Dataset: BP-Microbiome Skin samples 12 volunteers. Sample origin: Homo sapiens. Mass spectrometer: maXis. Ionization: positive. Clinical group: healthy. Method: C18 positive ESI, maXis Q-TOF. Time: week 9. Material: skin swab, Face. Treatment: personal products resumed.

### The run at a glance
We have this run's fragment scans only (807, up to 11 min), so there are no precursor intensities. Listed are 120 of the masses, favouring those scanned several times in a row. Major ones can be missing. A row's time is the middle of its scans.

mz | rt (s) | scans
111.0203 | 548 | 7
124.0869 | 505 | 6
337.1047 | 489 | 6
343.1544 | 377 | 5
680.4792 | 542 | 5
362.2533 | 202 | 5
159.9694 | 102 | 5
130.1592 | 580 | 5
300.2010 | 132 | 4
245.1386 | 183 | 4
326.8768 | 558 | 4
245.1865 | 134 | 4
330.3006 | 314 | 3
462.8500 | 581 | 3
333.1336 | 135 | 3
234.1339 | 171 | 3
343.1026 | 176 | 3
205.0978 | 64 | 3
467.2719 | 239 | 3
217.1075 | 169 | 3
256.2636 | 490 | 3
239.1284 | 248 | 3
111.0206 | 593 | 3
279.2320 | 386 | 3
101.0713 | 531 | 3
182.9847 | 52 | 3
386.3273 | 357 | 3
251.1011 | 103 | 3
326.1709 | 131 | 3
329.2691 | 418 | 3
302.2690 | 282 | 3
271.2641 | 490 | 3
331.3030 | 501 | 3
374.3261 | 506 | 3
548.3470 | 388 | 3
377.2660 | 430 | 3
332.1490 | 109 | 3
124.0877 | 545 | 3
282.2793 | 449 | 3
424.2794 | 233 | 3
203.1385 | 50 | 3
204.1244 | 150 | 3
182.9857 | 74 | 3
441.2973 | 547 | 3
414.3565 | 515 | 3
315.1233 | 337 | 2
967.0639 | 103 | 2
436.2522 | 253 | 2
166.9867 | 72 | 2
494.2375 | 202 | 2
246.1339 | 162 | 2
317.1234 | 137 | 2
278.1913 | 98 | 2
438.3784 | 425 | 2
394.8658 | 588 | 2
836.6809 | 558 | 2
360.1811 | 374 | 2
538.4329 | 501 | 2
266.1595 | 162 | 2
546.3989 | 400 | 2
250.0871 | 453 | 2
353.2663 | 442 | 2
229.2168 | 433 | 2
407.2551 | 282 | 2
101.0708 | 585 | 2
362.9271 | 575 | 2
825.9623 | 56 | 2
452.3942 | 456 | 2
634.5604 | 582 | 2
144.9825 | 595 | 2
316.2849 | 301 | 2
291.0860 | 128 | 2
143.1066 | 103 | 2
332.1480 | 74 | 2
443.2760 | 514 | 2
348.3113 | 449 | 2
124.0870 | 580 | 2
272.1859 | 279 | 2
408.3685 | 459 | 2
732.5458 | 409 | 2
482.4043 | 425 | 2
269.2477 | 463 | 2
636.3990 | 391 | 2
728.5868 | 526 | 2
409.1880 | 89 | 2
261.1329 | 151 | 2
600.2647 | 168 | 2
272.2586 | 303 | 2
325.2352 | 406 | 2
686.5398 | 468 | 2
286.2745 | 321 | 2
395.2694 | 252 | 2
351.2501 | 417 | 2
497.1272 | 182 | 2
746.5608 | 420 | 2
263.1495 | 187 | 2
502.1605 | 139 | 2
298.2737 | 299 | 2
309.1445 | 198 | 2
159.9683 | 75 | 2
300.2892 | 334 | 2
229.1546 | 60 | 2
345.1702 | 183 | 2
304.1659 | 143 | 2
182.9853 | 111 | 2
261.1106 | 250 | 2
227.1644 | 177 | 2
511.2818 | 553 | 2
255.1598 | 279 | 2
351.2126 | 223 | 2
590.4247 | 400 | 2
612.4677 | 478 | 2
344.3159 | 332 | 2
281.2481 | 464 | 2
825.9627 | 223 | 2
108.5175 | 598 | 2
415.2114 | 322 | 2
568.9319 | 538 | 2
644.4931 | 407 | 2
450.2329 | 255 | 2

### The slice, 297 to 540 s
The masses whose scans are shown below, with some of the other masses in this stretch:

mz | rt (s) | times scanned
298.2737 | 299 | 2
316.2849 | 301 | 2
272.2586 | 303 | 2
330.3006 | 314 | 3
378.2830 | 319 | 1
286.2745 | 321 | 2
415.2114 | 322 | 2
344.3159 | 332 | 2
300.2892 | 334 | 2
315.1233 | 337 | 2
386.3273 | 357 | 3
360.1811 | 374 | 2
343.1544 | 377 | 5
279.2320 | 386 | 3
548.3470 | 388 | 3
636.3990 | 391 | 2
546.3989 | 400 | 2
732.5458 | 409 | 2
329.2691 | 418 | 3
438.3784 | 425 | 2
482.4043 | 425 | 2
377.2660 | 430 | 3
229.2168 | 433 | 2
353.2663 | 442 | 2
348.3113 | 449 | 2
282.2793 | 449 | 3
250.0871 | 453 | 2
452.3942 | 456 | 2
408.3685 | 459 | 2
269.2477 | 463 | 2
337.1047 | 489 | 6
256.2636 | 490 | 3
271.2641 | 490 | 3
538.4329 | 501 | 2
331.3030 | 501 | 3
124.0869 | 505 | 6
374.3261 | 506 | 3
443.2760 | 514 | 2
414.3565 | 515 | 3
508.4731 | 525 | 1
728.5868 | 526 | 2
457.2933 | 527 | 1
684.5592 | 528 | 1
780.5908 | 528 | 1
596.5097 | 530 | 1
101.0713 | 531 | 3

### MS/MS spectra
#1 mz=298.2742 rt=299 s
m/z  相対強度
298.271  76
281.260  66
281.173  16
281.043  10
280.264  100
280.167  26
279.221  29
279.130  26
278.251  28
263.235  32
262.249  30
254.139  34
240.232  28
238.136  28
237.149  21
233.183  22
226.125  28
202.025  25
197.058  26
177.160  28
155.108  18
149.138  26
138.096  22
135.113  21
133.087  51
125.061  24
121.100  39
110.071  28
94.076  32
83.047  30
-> The ion is C18H36NO2+. Some main peaks are unassigned, so the spectrum may be mixed.

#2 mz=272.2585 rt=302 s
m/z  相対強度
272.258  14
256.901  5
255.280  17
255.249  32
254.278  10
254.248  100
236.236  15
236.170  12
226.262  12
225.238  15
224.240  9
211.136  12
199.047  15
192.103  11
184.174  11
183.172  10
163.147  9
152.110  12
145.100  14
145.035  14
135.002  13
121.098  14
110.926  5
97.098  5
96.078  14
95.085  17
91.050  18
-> Ion C16H34NO2+, likely [M+H]+ of C16H33NO2; structure open. Some main peaks are unassigned, so the spectrum may be mixed.

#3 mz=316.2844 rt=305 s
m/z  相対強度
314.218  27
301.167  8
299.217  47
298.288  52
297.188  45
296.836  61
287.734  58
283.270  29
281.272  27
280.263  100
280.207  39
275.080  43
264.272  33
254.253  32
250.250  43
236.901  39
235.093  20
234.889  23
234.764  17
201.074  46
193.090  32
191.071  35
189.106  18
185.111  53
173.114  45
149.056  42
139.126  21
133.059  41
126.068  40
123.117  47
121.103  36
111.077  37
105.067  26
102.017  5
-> Best ion formula, uncertain: C18H38NO3+. Some main peaks are unassigned, so the spectrum may be mixed.

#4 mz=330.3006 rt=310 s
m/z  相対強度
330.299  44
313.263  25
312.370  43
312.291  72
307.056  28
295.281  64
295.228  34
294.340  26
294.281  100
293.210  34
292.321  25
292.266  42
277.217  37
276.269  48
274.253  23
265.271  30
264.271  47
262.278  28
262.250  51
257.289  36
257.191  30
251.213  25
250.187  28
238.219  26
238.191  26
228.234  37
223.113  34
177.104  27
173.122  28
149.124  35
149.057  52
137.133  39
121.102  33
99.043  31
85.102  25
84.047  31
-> Best ion formula, uncertain: C19H40NO3+. Some main peaks are unassigned, so the spectrum may be mixed.

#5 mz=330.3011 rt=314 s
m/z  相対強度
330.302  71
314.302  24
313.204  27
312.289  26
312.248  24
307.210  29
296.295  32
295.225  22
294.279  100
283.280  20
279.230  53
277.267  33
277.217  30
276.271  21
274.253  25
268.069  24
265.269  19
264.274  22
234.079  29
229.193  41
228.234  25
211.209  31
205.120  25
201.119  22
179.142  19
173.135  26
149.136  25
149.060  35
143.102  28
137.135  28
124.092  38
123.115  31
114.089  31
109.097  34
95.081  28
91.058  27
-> Best ion formula, uncertain: C19H40NO3+. Some main peaks are unassigned, so the spectrum may be mixed.

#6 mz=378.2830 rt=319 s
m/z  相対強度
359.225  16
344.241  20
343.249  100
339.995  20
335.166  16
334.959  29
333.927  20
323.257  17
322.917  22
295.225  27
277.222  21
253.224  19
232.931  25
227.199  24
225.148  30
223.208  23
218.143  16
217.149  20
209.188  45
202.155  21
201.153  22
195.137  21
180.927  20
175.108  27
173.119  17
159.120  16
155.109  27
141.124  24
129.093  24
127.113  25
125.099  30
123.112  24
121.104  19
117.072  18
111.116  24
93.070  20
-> Low-mass fragments fit 127.113 C8H15O+, 111.116 C8H15+, 93.070 C7H9+.

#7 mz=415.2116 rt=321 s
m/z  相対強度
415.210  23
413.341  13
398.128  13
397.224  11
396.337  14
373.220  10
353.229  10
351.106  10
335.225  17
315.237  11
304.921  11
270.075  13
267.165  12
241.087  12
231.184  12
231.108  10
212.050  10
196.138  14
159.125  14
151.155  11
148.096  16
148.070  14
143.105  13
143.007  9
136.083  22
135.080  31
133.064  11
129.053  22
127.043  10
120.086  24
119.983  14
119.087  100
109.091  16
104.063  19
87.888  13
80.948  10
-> Best ion formula, uncertain: C24H31O6+. Some main peaks are unassigned, so the spectrum may be mixed.

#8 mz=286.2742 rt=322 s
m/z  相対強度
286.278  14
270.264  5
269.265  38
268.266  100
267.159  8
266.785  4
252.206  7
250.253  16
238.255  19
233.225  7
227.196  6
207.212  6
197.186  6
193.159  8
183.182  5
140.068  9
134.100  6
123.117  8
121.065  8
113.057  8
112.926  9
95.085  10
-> Ion C17H36NO2+, likely [M+H]+ of C17H35NO2; structure open. A better scan would help confirm this.
Peak formulas, by exact mass:
m/z 268.266 C17H34NO+ loss of H2O
m/z 250.253 C17H32N+ loss of 2 H2O
m/z 233.225 C17H29+ loss of 2 H2O + NH3
m/z 207.212 C15H27+
m/z 123.117 C9H15+
m/z 95.085 C7H11+

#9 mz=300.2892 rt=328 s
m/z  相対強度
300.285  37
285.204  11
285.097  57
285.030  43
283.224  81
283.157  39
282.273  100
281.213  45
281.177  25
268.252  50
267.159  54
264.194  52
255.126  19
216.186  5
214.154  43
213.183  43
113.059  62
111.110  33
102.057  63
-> Best ion formula, uncertain: C18H38NO2+. Some main peaks are unassigned, so the spectrum may be mixed.

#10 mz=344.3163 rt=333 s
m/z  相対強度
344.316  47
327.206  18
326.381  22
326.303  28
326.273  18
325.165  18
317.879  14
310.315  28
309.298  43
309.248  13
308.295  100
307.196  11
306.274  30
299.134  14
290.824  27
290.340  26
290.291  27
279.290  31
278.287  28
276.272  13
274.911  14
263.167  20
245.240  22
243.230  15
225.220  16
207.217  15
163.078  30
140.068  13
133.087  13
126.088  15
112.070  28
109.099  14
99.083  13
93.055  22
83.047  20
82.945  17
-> The ion is C20H42NO3+. Some main peaks are unassigned, so the spectrum may be mixed.

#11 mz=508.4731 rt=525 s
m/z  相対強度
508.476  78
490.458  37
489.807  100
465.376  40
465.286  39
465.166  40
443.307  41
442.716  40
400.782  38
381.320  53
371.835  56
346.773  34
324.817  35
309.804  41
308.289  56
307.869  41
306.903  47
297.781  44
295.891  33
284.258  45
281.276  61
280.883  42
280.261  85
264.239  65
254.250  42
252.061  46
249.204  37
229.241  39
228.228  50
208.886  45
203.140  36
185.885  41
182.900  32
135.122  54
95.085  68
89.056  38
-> Best ion formula, uncertain: C32H62NO3+. A better scan would help confirm this. Some main peaks are unassigned, so the spectrum may be mixed.

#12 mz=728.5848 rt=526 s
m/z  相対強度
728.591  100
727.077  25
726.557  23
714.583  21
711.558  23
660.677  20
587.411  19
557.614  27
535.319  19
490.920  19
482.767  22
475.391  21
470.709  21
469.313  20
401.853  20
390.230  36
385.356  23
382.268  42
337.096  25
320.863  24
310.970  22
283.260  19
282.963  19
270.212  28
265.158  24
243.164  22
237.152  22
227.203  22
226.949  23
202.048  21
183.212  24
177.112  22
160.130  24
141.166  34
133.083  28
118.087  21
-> Best ion formula, uncertain: C38H82NO11+. A better scan would help confirm this. Some main peaks are unassigned, so the spectrum may be mixed.

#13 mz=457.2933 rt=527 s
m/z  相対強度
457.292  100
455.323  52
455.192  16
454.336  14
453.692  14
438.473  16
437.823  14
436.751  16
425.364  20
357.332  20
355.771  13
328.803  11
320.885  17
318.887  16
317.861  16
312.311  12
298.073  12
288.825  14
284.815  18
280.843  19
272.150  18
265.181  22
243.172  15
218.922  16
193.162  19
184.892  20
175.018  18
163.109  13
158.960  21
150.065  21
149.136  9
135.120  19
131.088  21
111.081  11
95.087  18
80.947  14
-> Best ion formula, uncertain: C26H42NaO5+. This ion alone may not settle the call. Some main peaks are unassigned, so the spectrum may be mixed.

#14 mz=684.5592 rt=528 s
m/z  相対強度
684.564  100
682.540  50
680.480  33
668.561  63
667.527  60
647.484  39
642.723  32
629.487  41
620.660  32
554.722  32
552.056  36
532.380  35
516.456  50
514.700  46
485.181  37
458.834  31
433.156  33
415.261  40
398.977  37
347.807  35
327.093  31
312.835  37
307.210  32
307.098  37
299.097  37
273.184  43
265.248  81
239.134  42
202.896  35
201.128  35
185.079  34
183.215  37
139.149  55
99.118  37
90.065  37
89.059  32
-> Best ion formula, uncertain: C36H78NO10+. A better scan would help confirm this. Some main peaks are unassigned, so the spectrum may be mixed.

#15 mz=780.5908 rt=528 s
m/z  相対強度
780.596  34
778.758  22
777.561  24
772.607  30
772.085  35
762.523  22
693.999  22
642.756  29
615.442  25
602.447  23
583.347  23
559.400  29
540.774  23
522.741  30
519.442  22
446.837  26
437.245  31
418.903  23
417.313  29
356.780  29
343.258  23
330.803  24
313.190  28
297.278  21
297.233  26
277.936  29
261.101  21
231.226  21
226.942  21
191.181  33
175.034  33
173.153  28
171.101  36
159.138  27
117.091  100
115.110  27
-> Best ion formula, uncertain: C45H83NO7P+.

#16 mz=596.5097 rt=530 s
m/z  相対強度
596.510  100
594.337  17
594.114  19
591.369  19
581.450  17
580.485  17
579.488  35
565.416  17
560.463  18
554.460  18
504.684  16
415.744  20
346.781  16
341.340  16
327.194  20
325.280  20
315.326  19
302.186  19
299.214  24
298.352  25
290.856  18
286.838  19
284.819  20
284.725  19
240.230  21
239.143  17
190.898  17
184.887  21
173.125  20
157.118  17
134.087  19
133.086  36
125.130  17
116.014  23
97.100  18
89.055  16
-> The ion is C32H70NO8+. A better scan would help confirm this. Some main peaks are unassigned, so the spectrum may be mixed.

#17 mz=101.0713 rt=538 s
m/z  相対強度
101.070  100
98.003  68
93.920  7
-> Best ion formula, uncertain: C4H9N2O+. A better scan would help confirm this.

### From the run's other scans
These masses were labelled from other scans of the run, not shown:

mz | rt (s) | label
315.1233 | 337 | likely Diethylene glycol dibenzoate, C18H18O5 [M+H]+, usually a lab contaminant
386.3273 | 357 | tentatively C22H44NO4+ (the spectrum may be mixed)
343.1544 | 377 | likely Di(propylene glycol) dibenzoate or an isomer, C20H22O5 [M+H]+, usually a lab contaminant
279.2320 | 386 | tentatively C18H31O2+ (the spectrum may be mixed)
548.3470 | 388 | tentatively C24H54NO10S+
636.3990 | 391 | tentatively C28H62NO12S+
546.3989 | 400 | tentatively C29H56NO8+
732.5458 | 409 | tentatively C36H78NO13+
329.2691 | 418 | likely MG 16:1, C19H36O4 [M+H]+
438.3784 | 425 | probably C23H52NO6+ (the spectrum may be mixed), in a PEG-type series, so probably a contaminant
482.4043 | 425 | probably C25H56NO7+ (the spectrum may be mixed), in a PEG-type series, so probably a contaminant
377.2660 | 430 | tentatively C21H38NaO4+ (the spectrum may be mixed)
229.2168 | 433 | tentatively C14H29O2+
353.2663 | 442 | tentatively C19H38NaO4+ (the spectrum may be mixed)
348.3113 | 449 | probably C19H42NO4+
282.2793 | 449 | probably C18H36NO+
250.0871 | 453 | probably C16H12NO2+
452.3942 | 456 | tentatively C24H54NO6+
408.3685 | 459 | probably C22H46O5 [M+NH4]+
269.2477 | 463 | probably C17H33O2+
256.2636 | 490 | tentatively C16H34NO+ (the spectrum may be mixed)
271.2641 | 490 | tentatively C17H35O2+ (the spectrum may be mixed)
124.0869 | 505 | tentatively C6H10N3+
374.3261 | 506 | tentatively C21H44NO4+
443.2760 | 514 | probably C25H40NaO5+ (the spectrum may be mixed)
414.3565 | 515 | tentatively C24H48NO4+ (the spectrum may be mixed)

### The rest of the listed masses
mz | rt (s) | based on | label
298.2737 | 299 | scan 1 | probably C18H36NO2+ (the spectrum may be mixed)
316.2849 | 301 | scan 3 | tentatively C18H38NO3+ (the spectrum may be mixed)
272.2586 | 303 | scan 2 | probably C16H33NO2 [M+H]+ (the spectrum may be mixed)
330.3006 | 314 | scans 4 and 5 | tentatively C19H40NO3+ (the spectrum may be mixed)
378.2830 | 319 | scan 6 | unknown
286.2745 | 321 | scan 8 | probably C17H35NO2 [M+H]+
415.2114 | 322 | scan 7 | tentatively C24H31O6+ (the spectrum may be mixed)
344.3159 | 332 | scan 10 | probably C20H42NO3+ (the spectrum may be mixed)
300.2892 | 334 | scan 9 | tentatively C18H38NO2+ (the spectrum may be mixed)
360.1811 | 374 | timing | probably [M+NH4]+ of the molecule that gives 343.1544 (likely Di(propylene glycol) dibenzoate or an isomer), usually a lab contaminant
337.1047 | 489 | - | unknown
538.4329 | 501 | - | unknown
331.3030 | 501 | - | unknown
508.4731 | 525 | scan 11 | tentatively C32H62NO3+ (the spectrum may be mixed)
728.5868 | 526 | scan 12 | tentatively C38H82NO11+ (the spectrum may be mixed)
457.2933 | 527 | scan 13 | tentatively C26H42NaO5+ (the spectrum may be mixed)
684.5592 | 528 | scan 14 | tentatively C36H78NO10+ (the spectrum may be mixed)
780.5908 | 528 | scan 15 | tentatively C45H83NO7P+
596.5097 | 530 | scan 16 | probably C32H70NO8+ (the spectrum may be mixed)
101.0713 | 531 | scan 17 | tentatively C4H9N2O+

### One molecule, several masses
- At 377 s, 2 masses probably come from one molecule, likely Di(propylene glycol) dibenzoate or an isomer (C20H22O5), usually a lab contaminant: 343.1544 [M+H]+ and 360.1811 [M+NH4]+.